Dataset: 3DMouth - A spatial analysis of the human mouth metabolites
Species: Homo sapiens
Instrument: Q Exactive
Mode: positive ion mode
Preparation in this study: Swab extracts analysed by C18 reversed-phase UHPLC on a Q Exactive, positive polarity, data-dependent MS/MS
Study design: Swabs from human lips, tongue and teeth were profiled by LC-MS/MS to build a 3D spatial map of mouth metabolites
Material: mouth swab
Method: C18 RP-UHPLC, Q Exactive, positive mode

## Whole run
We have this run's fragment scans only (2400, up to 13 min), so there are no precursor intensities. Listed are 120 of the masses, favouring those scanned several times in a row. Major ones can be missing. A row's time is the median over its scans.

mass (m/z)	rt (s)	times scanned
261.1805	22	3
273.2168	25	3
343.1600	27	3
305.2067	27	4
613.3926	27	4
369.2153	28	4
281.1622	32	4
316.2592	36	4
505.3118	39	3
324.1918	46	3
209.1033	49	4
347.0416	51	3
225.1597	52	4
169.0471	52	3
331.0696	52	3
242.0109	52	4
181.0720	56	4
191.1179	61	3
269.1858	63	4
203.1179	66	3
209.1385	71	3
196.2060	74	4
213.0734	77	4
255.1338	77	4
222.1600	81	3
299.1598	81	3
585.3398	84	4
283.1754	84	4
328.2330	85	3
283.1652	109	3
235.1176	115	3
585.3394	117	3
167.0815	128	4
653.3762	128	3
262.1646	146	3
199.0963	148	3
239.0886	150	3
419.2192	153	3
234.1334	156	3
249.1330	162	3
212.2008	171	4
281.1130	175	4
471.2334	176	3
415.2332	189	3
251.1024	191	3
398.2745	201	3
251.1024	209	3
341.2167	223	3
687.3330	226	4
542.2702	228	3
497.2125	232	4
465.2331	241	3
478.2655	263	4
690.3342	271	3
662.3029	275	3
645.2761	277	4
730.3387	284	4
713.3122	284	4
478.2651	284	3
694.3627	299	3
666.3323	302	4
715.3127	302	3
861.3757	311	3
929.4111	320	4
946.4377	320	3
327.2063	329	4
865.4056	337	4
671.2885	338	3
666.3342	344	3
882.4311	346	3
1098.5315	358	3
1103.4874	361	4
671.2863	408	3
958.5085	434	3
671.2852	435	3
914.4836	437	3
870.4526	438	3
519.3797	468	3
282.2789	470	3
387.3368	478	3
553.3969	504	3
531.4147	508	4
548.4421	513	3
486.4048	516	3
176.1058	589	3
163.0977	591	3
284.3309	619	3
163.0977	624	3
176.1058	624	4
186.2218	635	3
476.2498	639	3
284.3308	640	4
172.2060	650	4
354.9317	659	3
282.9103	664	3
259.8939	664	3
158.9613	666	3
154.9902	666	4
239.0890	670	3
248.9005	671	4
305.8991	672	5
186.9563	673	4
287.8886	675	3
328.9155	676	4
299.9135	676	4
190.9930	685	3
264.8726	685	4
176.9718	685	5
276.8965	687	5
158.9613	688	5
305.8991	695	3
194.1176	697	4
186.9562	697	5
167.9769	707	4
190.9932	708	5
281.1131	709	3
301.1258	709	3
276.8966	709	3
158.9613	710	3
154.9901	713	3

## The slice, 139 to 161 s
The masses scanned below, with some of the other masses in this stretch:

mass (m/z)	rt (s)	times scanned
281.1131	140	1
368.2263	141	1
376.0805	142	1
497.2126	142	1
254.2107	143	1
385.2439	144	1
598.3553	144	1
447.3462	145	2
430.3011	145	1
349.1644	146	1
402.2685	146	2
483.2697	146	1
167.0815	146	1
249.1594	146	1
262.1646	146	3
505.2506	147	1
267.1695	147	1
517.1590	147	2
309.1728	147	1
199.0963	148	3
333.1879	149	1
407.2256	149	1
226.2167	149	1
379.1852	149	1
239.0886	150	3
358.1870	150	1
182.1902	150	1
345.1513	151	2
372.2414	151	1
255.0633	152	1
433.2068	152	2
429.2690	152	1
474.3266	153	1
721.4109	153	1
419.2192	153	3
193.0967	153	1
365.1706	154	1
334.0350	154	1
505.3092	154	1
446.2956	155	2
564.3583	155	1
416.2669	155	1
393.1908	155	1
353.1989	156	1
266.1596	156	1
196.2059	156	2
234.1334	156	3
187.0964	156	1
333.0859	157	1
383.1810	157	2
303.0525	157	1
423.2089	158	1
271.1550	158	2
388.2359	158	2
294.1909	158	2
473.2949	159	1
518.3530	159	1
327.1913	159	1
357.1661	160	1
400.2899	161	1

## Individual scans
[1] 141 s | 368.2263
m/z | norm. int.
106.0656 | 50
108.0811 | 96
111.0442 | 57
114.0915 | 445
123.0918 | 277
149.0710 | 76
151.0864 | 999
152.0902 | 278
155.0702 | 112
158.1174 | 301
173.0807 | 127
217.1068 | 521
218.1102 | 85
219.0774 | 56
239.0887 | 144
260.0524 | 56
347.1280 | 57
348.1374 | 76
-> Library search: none. Formula: undetermined. Low-mass fragments fit 123.0918 C7H11N2+, 108.0811 C7H10N+.

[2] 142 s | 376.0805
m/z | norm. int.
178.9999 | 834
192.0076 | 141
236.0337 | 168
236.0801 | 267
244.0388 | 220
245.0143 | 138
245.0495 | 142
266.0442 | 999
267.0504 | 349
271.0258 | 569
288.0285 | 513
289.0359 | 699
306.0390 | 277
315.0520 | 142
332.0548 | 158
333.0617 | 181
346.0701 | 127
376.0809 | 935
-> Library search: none. Formula: undetermined. Mass differences fit CH2O to 346.0701, C5H8O4 to 244.0388.

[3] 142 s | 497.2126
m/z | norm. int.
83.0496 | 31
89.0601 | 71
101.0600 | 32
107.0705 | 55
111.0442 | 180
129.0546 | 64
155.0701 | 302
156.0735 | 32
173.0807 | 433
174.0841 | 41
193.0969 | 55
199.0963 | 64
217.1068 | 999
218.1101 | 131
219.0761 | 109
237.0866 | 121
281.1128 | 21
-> Reads as magnesium adduct ion (MgC17H37N4O9S+). Estimated probability 0.82.

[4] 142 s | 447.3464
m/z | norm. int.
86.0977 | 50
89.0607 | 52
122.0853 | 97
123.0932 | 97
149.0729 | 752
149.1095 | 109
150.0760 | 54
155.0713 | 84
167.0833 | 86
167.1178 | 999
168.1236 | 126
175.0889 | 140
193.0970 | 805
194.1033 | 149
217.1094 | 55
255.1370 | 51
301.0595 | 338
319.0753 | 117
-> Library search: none. Formula: undetermined. Low-mass fragments fit 89.0607 C4H9O2+.

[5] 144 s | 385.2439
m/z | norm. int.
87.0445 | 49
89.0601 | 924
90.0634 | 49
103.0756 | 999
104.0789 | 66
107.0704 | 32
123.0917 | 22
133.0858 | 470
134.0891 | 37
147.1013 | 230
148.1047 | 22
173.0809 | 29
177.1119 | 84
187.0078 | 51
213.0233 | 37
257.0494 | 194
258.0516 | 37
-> [M+H]+ of C17H36O9; best candidate, uncertain: COCCOCCOCCOCCOCCOCCOCCOCCO. Estimated probability 0.53.
Fragment ions:
m/z 177.1119 C8H17O4+
m/z 147.1013 C7H15O3+
m/z 133.0858 C6H13O3+
m/z 103.0756 C5H11O2+
m/z 89.0601 C4H9O2+
m/z 87.0445 C4H7O2+
Structure candidates for C17H36O9 [M+H]+, most likely first:
COCCOCCOCCOCCOCCOCCOCCOCCO, p=53%
something else, p=47%

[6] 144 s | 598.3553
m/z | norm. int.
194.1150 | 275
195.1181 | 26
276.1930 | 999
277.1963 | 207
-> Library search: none. Formula candidates: C38H48NO5+, score 0.15; C28H57NO8PS+, score 0.09.

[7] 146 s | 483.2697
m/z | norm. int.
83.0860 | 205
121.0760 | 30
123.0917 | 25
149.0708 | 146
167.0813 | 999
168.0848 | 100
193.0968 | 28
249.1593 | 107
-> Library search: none. Formula candidates: C28H39N2O3S+, score 0.10. Low-mass fragments fit 83.0860 C6H11+.

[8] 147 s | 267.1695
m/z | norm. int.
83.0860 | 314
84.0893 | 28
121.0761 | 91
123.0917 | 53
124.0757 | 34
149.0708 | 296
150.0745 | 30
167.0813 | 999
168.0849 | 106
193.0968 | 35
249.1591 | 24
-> Tentative composition C14H23N2O3+. Estimated probability 0.86.
Fragment ions:
m/z 167.0813 C8H11N2O2+ (loss of C6H12O)
m/z 149.0708 C8H9N2O+ (loss of C6H14O2)
m/z 123.0917 C7H11N2+ (loss of C7H12O3)
m/z 121.0761 C7H9N2+ (loss of C7H14O3)
m/z 83.0860 C6H11+ (loss of C8H12N2O3)

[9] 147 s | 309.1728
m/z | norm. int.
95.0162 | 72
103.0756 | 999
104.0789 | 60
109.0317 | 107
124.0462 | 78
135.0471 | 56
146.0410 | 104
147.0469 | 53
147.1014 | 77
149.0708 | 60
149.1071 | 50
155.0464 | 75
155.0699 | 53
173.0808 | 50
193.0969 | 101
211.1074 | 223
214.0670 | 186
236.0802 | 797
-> Reads as calcium adduct ion (CaC14H27N3O2+). Estimated probability 0.54.

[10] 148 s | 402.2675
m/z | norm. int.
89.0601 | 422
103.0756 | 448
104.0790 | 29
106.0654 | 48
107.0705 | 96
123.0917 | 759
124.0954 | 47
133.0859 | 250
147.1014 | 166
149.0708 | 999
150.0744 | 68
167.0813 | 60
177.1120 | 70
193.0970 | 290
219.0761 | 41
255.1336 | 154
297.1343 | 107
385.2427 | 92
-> Appears at about the same time as scan 5, and together they fit one molecule, C17H36O9, as [M+H]+ there and [M+NH4]+ here. The ion is then C17H40NO9+.

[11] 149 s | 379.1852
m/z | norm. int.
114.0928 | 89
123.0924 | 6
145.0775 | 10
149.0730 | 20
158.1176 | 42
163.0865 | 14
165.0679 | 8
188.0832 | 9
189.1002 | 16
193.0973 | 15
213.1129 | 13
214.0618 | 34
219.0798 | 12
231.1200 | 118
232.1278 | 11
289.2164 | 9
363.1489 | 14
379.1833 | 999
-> Tentative composition C17H28N2NaO6+. Another ion of the same compound would help confirm this. Estimated probability 0.63.
Fragment ions:
m/z 379.1833 C17H28N2NaO6+ precursor
m/z 231.1200 C9H20NaO5+ (loss of C8H8N2O)
m/z 213.1129 C11H17O4+ (loss of C6H11N2NaO2)
m/z 193.0973 C10H13N2O2+ (loss of C7H15NaO4)
m/z 189.1002 C9H14N2NaO+ (loss of C8H14O5)
m/z 163.0865 C9H11N2O+
m/z 158.1176 C8H16NO2+
m/z 145.0775 C9H9N2+
m/z 123.0924 C7H11N2+
m/z 114.0928 C6H12NO+

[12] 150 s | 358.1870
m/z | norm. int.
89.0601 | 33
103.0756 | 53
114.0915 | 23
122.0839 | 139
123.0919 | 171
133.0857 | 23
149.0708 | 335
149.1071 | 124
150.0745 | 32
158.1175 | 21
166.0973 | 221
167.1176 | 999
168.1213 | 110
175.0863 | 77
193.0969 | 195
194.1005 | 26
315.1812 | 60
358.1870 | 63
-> Ion C18H24N5O3+, likely [M+H]+ of C18H23N5O3; structure open. Estimated probability 0.86.
Fragment ions:
m/z 358.1870 C18H24N5O3+ precursor
m/z 315.1812 C17H23N4O2+ (loss of HNCO)
m/z 193.0969 C10H13N2O2+ (loss of C8H11N3O)
m/z 175.0863 C10H11N2O+ (loss of C8H13N3O2)
m/z 167.1176 C9H15N2O+ (loss of C9H9N3O2)
m/z 166.0973 C8H12N3O+ (loss of C10H12N2O2)
m/z 149.1071 C9H13N2+
m/z 149.0708 C8H9N2O+
m/z 123.0919 C7H11N2+
m/z 122.0839 C7H10N2+•
m/z 103.0756 C5H11O2+

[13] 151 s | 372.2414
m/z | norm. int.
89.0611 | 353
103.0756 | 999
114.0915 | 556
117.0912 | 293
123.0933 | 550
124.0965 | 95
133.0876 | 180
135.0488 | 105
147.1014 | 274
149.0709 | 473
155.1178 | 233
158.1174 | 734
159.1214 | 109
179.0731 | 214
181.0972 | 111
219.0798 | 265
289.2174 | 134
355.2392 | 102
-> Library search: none. Formula: undetermined. Low-mass fragments fit 89.0611 C4H9O2+. Commonly read as 89.0611 (polyethylene glycol unit), though other structures fit.

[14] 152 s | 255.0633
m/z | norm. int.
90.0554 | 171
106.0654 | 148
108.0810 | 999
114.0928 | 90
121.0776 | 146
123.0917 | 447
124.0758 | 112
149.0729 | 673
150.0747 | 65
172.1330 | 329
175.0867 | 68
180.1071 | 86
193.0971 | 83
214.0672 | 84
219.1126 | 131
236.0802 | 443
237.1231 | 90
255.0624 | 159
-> Ion formula C10H16KO5+; adduct and structure open. Another ion of the same compound would help confirm this. Some main peaks are unassigned, so the spectrum may be mixed.

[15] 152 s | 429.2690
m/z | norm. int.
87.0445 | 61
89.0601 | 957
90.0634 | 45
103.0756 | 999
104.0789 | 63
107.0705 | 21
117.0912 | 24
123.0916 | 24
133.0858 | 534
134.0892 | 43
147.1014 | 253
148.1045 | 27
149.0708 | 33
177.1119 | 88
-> [M+H]+ of C19H40O10, probably nonaethylene glycol monomethyl ether, COCCOCCOCCOCCOCCOCCOCCOCCOCCO. Estimated probability 0.76.
Fragment ions:
m/z 177.1119 C8H17O4+
m/z 147.1014 C7H15O3+
m/z 133.0858 C6H13O3+
m/z 103.0756 C5H11O2+
m/z 89.0601 C4H9O2+
m/z 87.0445 C4H7O2+
Structure candidates for C19H40O10 [M+H]+, most likely first:
nonaethylene glycol monomethyl ether, COCCOCCOCCOCCOCCOCCOCCOCCOCCO, p=76%
something else, p=24%

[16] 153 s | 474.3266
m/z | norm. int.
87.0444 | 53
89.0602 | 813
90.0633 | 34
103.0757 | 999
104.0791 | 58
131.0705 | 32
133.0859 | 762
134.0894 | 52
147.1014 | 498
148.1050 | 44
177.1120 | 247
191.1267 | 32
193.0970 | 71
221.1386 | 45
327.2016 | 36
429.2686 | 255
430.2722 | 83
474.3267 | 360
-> Ion C21H48NO10+, likely [M+NH4]+ of C21H44O10; structure open. Estimated probability 0.89. Class: Organooxygen compounds. This scan alone may not settle the call.
Fragment ions:
m/z 474.3267 C21H48NO10+ precursor
m/z 429.2686 C19H41O10+ (loss of C2H7N)
m/z 221.1386 C10H21O5+
m/z 177.1120 C8H17O4+
m/z 147.1014 C7H15O3+
m/z 133.0859 C6H13O3+
m/z 103.0757 C5H11O2+
m/z 89.0602 C4H9O2+
m/z 87.0444 C4H7O2+

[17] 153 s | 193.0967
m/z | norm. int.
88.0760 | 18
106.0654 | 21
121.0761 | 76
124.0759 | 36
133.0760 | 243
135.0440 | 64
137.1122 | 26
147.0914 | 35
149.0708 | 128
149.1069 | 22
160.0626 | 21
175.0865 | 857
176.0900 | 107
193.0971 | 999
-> Ion C10H13N2O2+, likely [M+H]+ of C10H12N2O2; structure open. Estimated probability 0.78.
Fragment ions:
m/z 193.0971 C10H13N2O2+ precursor
m/z 175.0865 C10H11N2O+ (loss of H2O)
m/z 149.0708 C8H9N2O+ (loss of C2H4O)
m/z 147.0914 C9H11N2+ (loss of CH2O2)
m/z 135.0440 C8H7O2+ (loss of C2H6N2)
m/z 133.0760 C8H9N2+ (loss of C2H4O2)
m/z 124.0759 C7H10NO+ (loss of C3H3NO)
m/z 121.0761 C7H9N2+ (loss of C3H4O2)

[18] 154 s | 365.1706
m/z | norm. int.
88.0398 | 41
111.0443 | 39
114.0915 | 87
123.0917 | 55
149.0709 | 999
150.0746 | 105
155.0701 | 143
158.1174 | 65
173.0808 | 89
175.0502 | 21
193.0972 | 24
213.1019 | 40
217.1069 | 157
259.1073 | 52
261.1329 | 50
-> Ion C18H25N2O6+, likely [M+H]+ of C18H24N2O6; structure open. This scan alone may not settle the call. Estimated probability 0.75.
Fragment ions:
m/z 261.1329 C12H21O6+ (loss of C6H4N2)
m/z 259.1073 C14H15N2O3+ (loss of C4H10O3)
m/z 217.1069 C10H17O5+ (loss of C8H8N2O)
m/z 173.0808 C8H13O4+ (loss of C10H12N2O2)
m/z 158.1174 C8H16NO2+
m/z 149.0709 C8H9N2O+
m/z 123.0917 C7H11N2+
m/z 114.0915 C6H12NO+
m/z 88.0398 C3H6NO2+

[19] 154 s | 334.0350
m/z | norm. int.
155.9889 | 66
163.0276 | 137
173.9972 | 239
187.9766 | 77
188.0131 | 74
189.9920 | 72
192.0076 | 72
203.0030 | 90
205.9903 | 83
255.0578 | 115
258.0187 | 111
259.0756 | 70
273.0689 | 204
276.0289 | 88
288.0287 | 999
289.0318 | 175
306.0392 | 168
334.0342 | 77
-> Reads as iron adduct ion (FeC11H18O8+). Estimated probability 0.80.

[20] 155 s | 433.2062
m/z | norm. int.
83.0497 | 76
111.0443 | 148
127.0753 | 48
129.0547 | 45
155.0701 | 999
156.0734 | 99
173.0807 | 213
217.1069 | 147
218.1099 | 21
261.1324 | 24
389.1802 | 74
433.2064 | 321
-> [M+H]+ of C20H32O10; best candidate, uncertain: 1,4,7,14,17,20-hexaoxacyclohexacosane-8,13,21,26-tetrone, O=C1CCCCC(=O)OCCOCCOC(=O)CCCCC(=O)OCCOCCO1. Estimated probability 0.67.
Fragment ions:
m/z 433.2064 C20H33O10+ precursor
m/z 389.1802 C18H29O9+ (loss of C2H4O)
m/z 217.1069 C10H17O5+
m/z 173.0807 C8H13O4+
m/z 129.0547 C6H9O3+
m/z 127.0753 C7H11O2+
m/z 111.0443 C6H7O2+
m/z 83.0497 C5H7O+
Structure candidates for C20H32O10 [M+H]+, most likely first:
1,4,7,14,17,20-hexaoxacyclohexacosane-8,13,21,26-tetrone, O=C1CCCCC(=O)OCCOCCOC(=O)CCCCC(=O)OCCOCCO1, p=67%
something else, p=33%

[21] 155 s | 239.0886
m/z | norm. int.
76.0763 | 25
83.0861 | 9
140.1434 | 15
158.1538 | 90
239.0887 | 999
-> Tentative composition C10H16NaO5+. Another ion of the same compound would help confirm this.

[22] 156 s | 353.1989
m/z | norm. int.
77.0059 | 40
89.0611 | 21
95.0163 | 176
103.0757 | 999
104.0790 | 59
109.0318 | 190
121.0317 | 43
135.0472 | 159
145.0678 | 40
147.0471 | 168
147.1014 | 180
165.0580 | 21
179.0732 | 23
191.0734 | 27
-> Tentative composition C20H25N4O2+. Another ion of the same compound would help confirm this. Estimated probability 0.64.
Fragment ions:
m/z 103.0757 C5H11O2+

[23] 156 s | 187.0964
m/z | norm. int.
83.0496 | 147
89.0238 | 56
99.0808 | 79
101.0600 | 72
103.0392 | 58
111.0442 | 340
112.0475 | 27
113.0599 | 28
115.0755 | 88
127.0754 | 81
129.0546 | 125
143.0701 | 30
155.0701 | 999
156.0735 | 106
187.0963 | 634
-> Ion C9H15O4+, likely [M+H]+ of C9H14O4; structure open. Estimated probability 0.75.
Fragment ions:
m/z 187.0963 C9H15O4+ precursor
m/z 129.0546 C6H9O3+ (loss of C3H6O)
m/z 127.0754 C7H11O2+ (loss of C2H4O2)
m/z 115.0755 C6H11O2+ (loss of C3H4O2)
m/z 111.0442 C6H7O2+ (loss of C3H8O2)
m/z 103.0392 C4H7O3+ (loss of C5H8O)
m/z 101.0600 C5H9O2+ (loss of C4H6O2)
m/z 99.0808 C6H11O+ (loss of C3H4O3)
m/z 89.0238 C3H5O3+ (loss of C6H10O)
m/z 83.0496 C5H7O+ (loss of C4H8O3)

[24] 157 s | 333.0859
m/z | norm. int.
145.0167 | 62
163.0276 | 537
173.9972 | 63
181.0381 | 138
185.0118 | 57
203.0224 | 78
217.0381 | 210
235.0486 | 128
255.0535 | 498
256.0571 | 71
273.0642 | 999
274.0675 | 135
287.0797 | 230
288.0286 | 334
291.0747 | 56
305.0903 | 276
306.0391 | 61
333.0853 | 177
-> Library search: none. Formula candidates: C12H18N2O7P+, score 0.37; C17H14N2NaO4+, score 0.11. Mass differences fit CO to 305.0903, C2H7N to 288.0286, CH2O2 to 287.0797, C2H4O2 to 273.0642.

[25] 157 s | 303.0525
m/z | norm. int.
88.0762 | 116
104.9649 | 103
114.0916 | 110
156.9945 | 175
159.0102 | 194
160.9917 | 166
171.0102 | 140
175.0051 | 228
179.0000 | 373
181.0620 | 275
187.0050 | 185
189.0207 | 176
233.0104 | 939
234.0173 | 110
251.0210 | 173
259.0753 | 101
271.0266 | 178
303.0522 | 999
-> Reads as iron adduct ion (FeC11H19O6+). Estimated probability 0.82.

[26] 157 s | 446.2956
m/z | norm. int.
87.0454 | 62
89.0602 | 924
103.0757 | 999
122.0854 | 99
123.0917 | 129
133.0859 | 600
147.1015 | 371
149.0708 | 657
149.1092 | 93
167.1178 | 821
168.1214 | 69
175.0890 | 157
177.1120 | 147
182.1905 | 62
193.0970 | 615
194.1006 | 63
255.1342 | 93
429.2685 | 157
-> Elutes with scan 15, and together they fit one molecule, C19H40O10, as [M+H]+ there and [M+NH4]+ here. That would make the ion C19H44NO10+.
Fragment ions:
m/z 429.2685 C19H41O10+ (loss of NH3)
m/z 182.1905 C12H24N+
m/z 177.1120 C8H17O4+
m/z 147.1015 C7H15O3+
m/z 133.0859 C6H13O3+
m/z 103.0757 C5H11O2+
m/z 89.0602 C4H9O2+
m/z 87.0454 C4H7O2+

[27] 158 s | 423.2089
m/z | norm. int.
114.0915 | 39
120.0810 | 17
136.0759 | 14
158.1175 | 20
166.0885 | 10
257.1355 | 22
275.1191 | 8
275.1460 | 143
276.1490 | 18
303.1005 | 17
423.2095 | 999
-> Tentative composition C19H32N2NaO7+. Another ion of the same compound would help confirm this. Estimated probability 0.66.
Fragment ions:
m/z 423.2095 C19H32N2NaO7+ precursor
m/z 275.1460 C11H24NaO6+ (loss of C8H8N2O)
m/z 158.1175 C8H16NO2+
m/z 136.0759 C8H10NO+
m/z 120.0810 C8H10N+
m/z 114.0915 C6H12NO+

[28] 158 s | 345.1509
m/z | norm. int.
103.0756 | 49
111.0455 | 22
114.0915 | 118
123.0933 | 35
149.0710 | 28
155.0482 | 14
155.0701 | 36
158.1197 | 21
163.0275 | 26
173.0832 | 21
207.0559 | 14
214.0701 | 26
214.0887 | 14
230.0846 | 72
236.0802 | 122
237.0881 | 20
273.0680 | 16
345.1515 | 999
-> Tentative composition C14H26NaO8+. This scan alone may not settle the call.

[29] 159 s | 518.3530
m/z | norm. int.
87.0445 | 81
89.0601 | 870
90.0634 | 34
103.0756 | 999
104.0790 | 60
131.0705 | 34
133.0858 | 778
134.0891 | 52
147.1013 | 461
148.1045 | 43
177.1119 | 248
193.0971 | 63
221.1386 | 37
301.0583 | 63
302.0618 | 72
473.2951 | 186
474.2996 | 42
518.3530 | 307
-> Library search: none. Formula candidates: C27H52NO6S+, score 0.51. The first would be C27H51NO6S as [M+H]+. Under C27H52NO6S+: fragments: 473.2951 C25H45O6S+, 147.1013 C7H15O3+, 103.0756 C5H11O2+, 87.0445 C4H7O2+. Mass differences fit C2H7N to 473.2951.

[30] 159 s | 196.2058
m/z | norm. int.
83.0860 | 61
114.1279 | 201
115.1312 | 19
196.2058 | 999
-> [M+H]+ of C13H25N, probably N,N-Dicyclohexylmethylamine, CN(C1CCCCC1)C1CCCCC1. Estimated probability 0.88. Class: Organonitrogen compounds.
Fragment ions:
m/z 196.2058 C13H26N+ precursor
m/z 114.1279 C7H16N+ (loss of C6H10)
m/z 83.0860 C6H11+ (loss of C7H15N)
Structure candidates for C13H25N [M+H]+, most likely first:
N,N-Dicyclohexylmethylamine, CN(C1CCCCC1)C1CCCCC1, p=88%
N-hept-6-enylcyclohexanamine, C=CCCCCCNC1CCCCC1, p=5%
something else, p=7%

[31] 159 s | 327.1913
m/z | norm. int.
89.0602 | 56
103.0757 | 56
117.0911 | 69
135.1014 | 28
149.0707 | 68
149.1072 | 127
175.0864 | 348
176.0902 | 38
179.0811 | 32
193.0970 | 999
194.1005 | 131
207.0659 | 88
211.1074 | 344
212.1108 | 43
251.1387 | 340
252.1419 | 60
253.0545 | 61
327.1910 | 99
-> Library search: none. Formula candidates: C16H27N2O5+, score 0.10. Low-mass fragments fit 149.1072 C9H13N2+, 89.0602 C4H9O2+.

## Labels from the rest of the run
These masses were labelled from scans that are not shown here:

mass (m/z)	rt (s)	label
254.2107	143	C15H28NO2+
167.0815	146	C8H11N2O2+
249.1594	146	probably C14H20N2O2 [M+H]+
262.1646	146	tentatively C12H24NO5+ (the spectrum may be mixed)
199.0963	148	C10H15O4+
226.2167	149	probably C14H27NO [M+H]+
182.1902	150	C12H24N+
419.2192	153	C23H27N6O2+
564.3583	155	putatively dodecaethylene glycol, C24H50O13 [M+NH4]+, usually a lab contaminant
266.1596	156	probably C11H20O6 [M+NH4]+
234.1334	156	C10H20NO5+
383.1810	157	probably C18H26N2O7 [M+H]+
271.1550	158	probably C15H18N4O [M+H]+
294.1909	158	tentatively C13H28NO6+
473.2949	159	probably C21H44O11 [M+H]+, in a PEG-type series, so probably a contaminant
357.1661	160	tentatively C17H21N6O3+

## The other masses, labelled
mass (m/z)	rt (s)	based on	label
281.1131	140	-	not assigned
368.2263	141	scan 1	not assigned
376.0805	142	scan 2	not assigned
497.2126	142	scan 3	probably a magnesium adduct ion
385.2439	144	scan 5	tentatively COCCOCCOCCOCCOCCOCCOCCOCCO, C17H36O9 [M+H]+, usually a lab contaminant
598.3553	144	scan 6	not assigned
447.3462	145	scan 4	not assigned
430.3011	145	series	probably a PEG-type polymer or detergent, one of a series 44.026 Da apart in neutral mass
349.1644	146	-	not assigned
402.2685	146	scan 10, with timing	probably [M+NH4]+ of the molecule that gives 385.2439 (tentatively COCCOCCOCCOCCOCCOCCOCCOCCO), usually a lab contaminant
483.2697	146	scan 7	not assigned
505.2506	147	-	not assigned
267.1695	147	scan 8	tentatively C14H23N2O3+
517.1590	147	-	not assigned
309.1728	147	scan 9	probably a calcium adduct ion, in a PEG-type series, so probably a contaminant
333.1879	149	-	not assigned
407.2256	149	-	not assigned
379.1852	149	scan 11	tentatively C17H28N2NaO6+
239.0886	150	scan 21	tentatively C10H16NaO5+
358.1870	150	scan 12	probably C18H23N5O3 [M+H]+
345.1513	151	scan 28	tentatively C14H26NaO8+, in a PEG-type series, so probably a contaminant
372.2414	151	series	probably a PEG-type polymer or detergent, one of a series 44.026 Da apart in neutral mass
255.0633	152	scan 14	probably C10H16KO5+ (the spectrum may be mixed)
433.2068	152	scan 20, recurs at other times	tentatively 1,4,7,14,17,20-hexaoxacyclohexacosane-8,13,21,26-tetrone, C20H32O10 [M+H]+, usually a lab contaminant (perhaps background, or a peak's tail)
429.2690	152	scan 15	likely nonaethylene glycol monomethyl ether, C19H40O10 [M+H]+, usually a lab contaminant
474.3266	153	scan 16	probably C21H44O10 [M+NH4]+, in a PEG-type series, so probably a contaminant
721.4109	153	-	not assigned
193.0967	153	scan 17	probably C10H12N2O2 [M+H]+
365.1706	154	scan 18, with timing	probably [M+H-H2O]+ of the molecule that gives 383.1810 (C18H26N2O7)
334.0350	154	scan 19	probably an iron adduct ion
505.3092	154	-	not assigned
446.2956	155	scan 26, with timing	probably [M+NH4]+ of the molecule that gives 429.2690 (likely nonaethylene glycol monomethyl ether), usually a lab contaminant
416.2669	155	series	probably a PEG-type polymer or detergent, one of a series 44.026 Da apart in neutral mass
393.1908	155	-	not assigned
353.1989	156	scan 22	tentatively C20H25N4O2+
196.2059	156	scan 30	likely N,N-Dicyclohexylmethylamine, C13H25N [M+H]+, usually a lab contaminant
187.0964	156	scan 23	probably C9H14O4 [M+H]+
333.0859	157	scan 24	not assigned
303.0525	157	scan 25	probably an iron adduct ion
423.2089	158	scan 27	tentatively C19H32N2NaO7+
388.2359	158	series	probably a PEG-type polymer or detergent, one of a series 44.026 Da apart in neutral mass
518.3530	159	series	probably a PEG-type polymer or detergent, one of a series 44.026 Da apart in neutral mass
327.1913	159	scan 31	not assigned
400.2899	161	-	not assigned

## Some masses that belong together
- At 144 s, 2 masses probably come from one molecule, tentatively COCCOCCOCCOCCOCCOCCOCCOCCO (C17H36O9), usually a lab contaminant: 385.2439 [M+H]+ and 402.2685 [M+NH4]+.
- At 152 s, 2 masses probably come from one molecule, likely nonaethylene glycol monomethyl ether (C19H40O10), usually a lab contaminant: 429.2690 [M+H]+ and 446.2956 [M+NH4]+.
- At 157 s, 2 masses probably come from one molecule, C18H26N2O7: 383.1810 [M+H]+ and 365.1706 [M+H-H2O]+.